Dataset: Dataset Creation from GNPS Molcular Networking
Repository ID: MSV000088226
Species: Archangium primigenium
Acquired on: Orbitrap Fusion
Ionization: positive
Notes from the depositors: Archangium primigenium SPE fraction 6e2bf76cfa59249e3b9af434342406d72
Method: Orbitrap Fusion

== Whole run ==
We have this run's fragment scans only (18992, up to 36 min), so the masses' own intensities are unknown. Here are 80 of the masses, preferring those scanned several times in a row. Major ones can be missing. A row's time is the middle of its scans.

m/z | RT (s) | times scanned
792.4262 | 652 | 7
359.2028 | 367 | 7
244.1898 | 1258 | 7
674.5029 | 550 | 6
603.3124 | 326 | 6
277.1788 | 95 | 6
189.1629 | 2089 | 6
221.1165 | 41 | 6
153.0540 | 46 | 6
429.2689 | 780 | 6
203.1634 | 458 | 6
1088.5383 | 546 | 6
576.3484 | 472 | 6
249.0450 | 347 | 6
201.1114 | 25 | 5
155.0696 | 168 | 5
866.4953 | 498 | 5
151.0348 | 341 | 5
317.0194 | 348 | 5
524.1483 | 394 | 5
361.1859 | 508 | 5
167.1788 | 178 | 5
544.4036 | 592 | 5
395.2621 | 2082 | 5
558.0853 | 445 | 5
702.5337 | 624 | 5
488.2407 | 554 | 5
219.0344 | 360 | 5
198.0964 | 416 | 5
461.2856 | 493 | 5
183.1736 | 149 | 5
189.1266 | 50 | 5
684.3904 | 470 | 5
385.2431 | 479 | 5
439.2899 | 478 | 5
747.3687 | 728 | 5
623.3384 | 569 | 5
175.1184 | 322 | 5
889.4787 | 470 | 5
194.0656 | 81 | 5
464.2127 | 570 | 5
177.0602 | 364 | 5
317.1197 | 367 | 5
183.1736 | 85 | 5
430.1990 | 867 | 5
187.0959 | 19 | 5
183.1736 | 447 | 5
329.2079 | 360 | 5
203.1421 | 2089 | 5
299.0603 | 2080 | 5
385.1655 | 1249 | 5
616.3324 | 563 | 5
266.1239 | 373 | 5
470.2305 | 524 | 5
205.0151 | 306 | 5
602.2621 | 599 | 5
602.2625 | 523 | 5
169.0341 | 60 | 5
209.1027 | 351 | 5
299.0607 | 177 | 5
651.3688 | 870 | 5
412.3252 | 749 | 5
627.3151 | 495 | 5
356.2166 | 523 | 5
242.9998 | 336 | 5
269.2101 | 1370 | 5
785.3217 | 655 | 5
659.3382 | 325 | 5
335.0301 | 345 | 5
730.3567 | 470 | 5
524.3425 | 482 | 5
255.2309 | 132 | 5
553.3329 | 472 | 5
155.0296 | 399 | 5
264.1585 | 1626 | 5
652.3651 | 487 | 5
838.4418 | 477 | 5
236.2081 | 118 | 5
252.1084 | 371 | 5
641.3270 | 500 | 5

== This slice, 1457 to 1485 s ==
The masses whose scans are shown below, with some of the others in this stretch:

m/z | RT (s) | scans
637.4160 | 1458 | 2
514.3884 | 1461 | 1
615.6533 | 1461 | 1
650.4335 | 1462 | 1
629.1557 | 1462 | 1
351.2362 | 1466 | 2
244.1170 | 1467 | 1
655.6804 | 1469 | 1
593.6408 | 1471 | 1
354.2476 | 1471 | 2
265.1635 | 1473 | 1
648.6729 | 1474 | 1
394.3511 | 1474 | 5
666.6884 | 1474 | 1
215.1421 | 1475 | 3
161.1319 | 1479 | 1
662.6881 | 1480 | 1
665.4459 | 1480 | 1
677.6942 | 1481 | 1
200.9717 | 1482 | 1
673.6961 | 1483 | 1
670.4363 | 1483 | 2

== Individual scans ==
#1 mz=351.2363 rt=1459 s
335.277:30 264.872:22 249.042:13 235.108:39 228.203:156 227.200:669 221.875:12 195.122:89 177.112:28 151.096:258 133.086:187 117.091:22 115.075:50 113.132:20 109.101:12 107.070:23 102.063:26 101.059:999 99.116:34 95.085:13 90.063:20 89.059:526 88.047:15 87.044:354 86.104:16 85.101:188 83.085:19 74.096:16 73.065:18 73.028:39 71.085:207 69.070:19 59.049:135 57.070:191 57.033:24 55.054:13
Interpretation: Likely formula C17H34O7 ([M+H]+, ion C17H35O7+).
Peaks:
- 227.200 C14H27O2+
- 195.122 C8H19O5+
- 151.096 C6H15O4+
- 133.086 C6H13O3+
- 115.075 C6H11O2+
- 101.059 C5H9O2+
- 89.059 C4H9O2+
- 87.044 C4H7O2+
- 85.101 C6H13+
- 71.085 C5H11+
- 59.049 C3H7O+
- 57.070 C4H9+

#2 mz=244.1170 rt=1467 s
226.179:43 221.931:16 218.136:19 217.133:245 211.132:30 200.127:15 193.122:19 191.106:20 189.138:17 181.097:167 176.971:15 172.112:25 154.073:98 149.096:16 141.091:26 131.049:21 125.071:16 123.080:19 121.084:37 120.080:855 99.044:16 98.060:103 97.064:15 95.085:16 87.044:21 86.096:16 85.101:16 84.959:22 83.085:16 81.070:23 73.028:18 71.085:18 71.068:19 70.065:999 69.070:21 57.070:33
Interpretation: Likely formula C11H17NO5 ([M+H]+, ion C11H18NO5+). Likely class: Carboxylic acids and derivatives.
Peaks:
- 120.080 C8H10N+
- 98.060 C5H8NO+
- 70.065 C4H8N+

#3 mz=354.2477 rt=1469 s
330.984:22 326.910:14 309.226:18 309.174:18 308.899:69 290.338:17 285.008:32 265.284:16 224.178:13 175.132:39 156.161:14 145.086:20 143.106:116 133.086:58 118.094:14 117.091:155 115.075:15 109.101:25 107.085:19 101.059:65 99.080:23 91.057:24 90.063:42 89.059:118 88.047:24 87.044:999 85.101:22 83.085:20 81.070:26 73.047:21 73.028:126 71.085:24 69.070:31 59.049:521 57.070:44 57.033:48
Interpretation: Likely formula C16H32O7 ([M+NH4]+, ion C16H36NO7+).
Peaks:
- 143.106 C8H15O2+
- 133.086 C6H13O3+
- 117.091 C6H13O2+
- 101.059 C5H9O2+
- 89.059 C4H9O2+
- 87.044 C4H7O2+
- 73.028 C3H5O2+
- 59.049 C3H7O+
- 57.070 C4H9+
- 57.033 C3H5O+

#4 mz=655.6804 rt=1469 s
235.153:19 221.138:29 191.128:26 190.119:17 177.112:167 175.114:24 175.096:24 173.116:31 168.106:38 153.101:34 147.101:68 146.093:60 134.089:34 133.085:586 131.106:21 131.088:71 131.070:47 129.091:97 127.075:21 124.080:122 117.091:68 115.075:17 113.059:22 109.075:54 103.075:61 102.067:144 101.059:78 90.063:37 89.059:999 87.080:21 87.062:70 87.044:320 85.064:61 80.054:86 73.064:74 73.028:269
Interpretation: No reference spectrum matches. Formula: undetermined. Fragments with one fitting formula: 147.101 C7H15O3+, 133.085 C6H13O3+, 129.091 C7H13O2+, 117.091 C6H13O2+, 103.075 C5H11O2+, 101.059 C5H9O2+, 89.059 C4H9O2+, 87.044 C4H7O2+, 85.064 C5H9O+, 73.064 C4H9O+, 73.028 C3H5O2+. Often a marker: 133.085 (polyethylene glycol unit), 89.059 (polyethylene glycol unit); isomers are possible.

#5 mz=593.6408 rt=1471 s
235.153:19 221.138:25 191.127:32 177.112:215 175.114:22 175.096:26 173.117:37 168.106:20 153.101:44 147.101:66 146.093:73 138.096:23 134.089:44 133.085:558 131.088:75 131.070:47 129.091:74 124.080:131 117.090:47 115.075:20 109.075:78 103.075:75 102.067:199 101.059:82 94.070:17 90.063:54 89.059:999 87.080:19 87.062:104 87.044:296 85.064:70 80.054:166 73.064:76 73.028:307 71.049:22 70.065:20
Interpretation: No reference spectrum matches. Formula: undetermined. Fragments with one fitting formula: 147.101 C7H15O3+, 133.085 C6H13O3+, 129.091 C7H13O2+, 103.075 C5H11O2+, 101.059 C5H9O2+, 89.059 C4H9O2+, 87.044 C4H7O2+, 85.064 C5H9O+, 73.064 C4H9O+, 73.028 C3H5O2+. Often a marker: 133.085 (polyethylene glycol unit), 89.059 (polyethylene glycol unit); isomers are possible.

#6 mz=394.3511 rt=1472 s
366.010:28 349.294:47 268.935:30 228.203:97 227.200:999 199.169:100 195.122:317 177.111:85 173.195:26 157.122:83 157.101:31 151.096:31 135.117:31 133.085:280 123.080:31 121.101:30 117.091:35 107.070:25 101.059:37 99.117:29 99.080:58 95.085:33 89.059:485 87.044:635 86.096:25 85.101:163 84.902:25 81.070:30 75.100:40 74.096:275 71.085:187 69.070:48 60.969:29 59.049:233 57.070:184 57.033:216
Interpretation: Best ion formula, uncertain: C21H48NO5+.
Peaks:
- 349.294 C19H41O5+ loss of C2H7N
- 199.169 C12H23O2+
- 195.122 C8H19O5+
- 157.122 C9H17O2+
- 99.080 C6H11O+
- 87.044 C4H7O2+
- 85.101 C6H13+
- 71.085 C5H11+
- 69.070 C5H9+
- 59.049 C3H7O+
- 57.070 C4H9+
- 57.033 C3H5O+

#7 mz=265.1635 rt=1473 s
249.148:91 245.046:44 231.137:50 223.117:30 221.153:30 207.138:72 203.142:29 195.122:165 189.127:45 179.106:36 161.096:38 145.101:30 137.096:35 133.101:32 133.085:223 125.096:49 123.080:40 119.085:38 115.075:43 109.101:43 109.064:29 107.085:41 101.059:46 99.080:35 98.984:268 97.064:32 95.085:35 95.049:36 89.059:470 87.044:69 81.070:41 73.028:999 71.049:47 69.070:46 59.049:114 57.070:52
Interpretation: Likely formula C12H24O6 ([M+H]+, ion C12H25O6+).
Peaks:
- 195.122 C8H19O5+ loss of C4H6O
- 133.085 C6H13O3+
- 125.096 C8H13O+
- 123.080 C8H11O+
- 115.075 C6H11O2+
- 109.101 C8H13+
- 107.085 C8H11+
- 101.059 C5H9O2+
- 89.059 C4H9O2+
- 87.044 C4H7O2+
- 81.070 C6H9+
- 73.028 C3H5O2+
- 71.049 C4H7O+
- 69.070 C5H9+
- 59.049 C3H7O+
- 57.070 C4H9+

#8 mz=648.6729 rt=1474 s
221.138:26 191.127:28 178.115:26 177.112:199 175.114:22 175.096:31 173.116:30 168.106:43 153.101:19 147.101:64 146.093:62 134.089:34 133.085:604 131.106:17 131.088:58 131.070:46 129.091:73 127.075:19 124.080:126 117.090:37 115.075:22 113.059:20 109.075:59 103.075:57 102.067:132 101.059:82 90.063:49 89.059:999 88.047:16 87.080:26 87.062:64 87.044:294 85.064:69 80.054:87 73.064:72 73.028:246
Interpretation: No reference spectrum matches. Formula: undetermined. Fragments with one fitting formula: 147.101 C7H15O3+, 133.085 C6H13O3+, 129.091 C7H13O2+, 103.075 C5H11O2+, 101.059 C5H9O2+, 89.059 C4H9O2+, 87.044 C4H7O2+, 85.064 C5H9O+, 73.064 C4H9O+, 73.028 C3H5O2+. Often a marker: 133.085 (polyethylene glycol unit), 89.059 (polyethylene glycol unit); isomers are possible.

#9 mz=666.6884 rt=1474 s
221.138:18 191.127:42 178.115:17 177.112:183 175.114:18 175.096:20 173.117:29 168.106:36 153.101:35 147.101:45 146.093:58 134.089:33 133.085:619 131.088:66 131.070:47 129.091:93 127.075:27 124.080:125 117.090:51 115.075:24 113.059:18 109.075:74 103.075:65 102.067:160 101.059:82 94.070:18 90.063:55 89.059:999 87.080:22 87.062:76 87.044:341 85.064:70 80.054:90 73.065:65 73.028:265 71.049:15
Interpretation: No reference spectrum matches. Formula: undetermined. Fragments with one fitting formula: 133.085 C6H13O3+, 129.091 C7H13O2+, 117.090 C6H13O2+, 103.075 C5H11O2+, 101.059 C5H9O2+, 89.059 C4H9O2+, 87.044 C4H7O2+, 85.064 C5H9O+, 73.065 C4H9O+, 73.028 C3H5O2+. Often a marker: 133.085 (polyethylene glycol unit), 89.059 (polyethylene glycol unit); isomers are possible.

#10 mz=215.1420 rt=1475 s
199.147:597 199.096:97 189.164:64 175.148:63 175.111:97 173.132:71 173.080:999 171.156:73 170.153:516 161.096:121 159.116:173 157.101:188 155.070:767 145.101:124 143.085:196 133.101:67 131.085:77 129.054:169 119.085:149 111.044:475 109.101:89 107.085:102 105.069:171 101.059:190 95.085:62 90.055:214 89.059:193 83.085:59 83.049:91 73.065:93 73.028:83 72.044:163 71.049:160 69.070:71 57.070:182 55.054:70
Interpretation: Composition C15H19O+; not identified further. This ion alone may not settle the call. Some main peaks are unassigned, so the spectrum may be mixed.

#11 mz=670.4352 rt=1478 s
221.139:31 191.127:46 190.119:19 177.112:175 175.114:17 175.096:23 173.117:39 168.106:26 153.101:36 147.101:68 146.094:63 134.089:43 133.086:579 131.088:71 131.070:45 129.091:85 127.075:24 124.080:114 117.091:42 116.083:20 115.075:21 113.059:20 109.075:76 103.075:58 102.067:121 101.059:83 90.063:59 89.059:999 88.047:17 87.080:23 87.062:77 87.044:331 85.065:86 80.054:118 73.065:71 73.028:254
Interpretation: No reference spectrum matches. Tentative formulas, best first: C32H64NO13+, score 0.30. Fragments with one fitting formula: 147.101 C7H15O3+, 133.086 C6H13O3+, 129.091 C7H13O2+, 103.075 C5H11O2+, 101.059 C5H9O2+, 89.059 C4H9O2+, 87.044 C4H7O2+, 85.065 C5H9O+, 73.065 C4H9O+, 73.028 C3H5O2+. Often a marker: 133.086 (polyethylene glycol unit), 89.059 (polyethylene glycol unit); isomers are possible.

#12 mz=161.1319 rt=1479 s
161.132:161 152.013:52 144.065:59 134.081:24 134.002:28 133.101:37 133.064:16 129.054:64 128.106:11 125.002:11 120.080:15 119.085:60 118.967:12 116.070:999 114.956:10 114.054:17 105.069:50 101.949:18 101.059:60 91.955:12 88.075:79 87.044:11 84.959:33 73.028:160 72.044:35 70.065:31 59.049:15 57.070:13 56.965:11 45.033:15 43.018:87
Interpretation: Best ion formula, uncertain: C12H17+. The call may need more than this one scan. Some main peaks are unassigned, so the spectrum may be mixed.

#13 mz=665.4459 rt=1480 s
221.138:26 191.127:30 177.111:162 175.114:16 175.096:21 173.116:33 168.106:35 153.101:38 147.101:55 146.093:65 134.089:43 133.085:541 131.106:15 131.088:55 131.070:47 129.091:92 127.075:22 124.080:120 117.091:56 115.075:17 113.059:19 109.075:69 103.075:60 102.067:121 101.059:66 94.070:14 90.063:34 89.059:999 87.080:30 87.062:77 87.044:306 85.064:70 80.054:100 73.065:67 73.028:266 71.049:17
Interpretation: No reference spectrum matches. Formula: undetermined. Fragments with one fitting formula: 147.101 C7H15O3+, 133.085 C6H13O3+, 129.091 C7H13O2+, 117.091 C6H13O2+, 103.075 C5H11O2+, 101.059 C5H9O2+, 89.059 C4H9O2+, 87.044 C4H7O2+, 85.064 C5H9O+, 73.065 C4H9O+, 73.028 C3H5O2+. Often a marker: 133.085 (polyethylene glycol unit), 89.059 (polyethylene glycol unit); isomers are possible.

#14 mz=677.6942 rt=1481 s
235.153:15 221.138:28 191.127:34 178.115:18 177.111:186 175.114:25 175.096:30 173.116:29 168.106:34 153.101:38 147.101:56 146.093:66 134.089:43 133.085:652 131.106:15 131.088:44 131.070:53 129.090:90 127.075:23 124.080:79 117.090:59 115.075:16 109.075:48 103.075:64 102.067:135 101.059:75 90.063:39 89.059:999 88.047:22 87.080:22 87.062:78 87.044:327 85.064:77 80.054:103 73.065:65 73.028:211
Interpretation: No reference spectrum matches. Formula: undetermined. Fragments with one fitting formula: 147.101 C7H15O3+, 133.085 C6H13O3+, 131.070 C6H11O3+, 129.090 C7H13O2+, 117.090 C6H13O2+, 103.075 C5H11O2+, 101.059 C5H9O2+, 89.059 C4H9O2+, 87.044 C4H7O2+, 85.064 C5H9O+, 73.065 C4H9O+, 73.028 C3H5O2+. Often a marker: 133.085 (polyethylene glycol unit), 89.059 (polyethylene glycol unit); isomers are possible.

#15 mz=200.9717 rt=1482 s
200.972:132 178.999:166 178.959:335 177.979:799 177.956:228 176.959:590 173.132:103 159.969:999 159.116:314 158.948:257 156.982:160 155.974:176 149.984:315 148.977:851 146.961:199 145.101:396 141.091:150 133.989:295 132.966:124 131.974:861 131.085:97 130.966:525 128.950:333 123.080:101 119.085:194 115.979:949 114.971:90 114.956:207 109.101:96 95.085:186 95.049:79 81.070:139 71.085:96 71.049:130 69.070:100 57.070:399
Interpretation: Likely inorganic or metal-containing ion.

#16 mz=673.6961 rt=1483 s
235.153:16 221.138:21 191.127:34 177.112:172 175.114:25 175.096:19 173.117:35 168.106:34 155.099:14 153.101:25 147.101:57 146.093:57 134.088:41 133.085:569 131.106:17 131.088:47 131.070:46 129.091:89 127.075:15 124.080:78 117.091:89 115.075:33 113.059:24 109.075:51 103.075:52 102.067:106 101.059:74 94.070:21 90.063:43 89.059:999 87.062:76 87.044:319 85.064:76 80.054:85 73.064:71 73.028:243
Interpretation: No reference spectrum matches. Formula: undetermined. Fragments with one fitting formula: 147.101 C7H15O3+, 133.085 C6H13O3+, 129.091 C7H13O2+, 117.091 C6H13O2+, 103.075 C5H11O2+, 101.059 C5H9O2+, 89.059 C4H9O2+, 87.044 C4H7O2+, 85.064 C5H9O+, 73.064 C4H9O+, 73.028 C3H5O2+. Often a marker: 133.085 (polyethylene glycol unit), 89.059 (polyethylene glycol unit); isomers are possible.

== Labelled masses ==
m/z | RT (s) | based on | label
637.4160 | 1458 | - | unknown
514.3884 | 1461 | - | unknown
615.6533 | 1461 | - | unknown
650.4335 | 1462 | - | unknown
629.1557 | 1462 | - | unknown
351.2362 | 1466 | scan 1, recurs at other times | probably C17H34O7 [M+H]+ (perhaps background, or a peak's tail)
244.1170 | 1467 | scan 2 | probably C11H17NO5 [M+H]+
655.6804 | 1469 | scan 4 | unknown
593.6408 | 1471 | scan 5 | unknown
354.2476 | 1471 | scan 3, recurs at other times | probably C16H32O7 [M+NH4]+ (perhaps background, or a peak's tail)
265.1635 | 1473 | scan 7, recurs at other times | probably C12H24O6 [M+H]+ (perhaps background, or a peak's tail)
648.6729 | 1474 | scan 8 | unknown
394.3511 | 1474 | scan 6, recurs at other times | tentatively C21H48NO5+ (perhaps background, or a peak's tail)
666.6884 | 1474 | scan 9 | unknown
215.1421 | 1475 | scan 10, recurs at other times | probably C15H19O+ (the spectrum may be mixed) (perhaps background, or a peak's tail)
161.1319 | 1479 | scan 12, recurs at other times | tentatively C12H17+ (the spectrum may be mixed) (perhaps background, or a peak's tail)
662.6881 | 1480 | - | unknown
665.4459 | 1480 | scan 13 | unknown
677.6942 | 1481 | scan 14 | unknown
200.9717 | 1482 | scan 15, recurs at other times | probably an inorganic or metal-containing ion (perhaps background, or a peak's tail)
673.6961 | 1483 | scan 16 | unknown
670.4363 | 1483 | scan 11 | unknown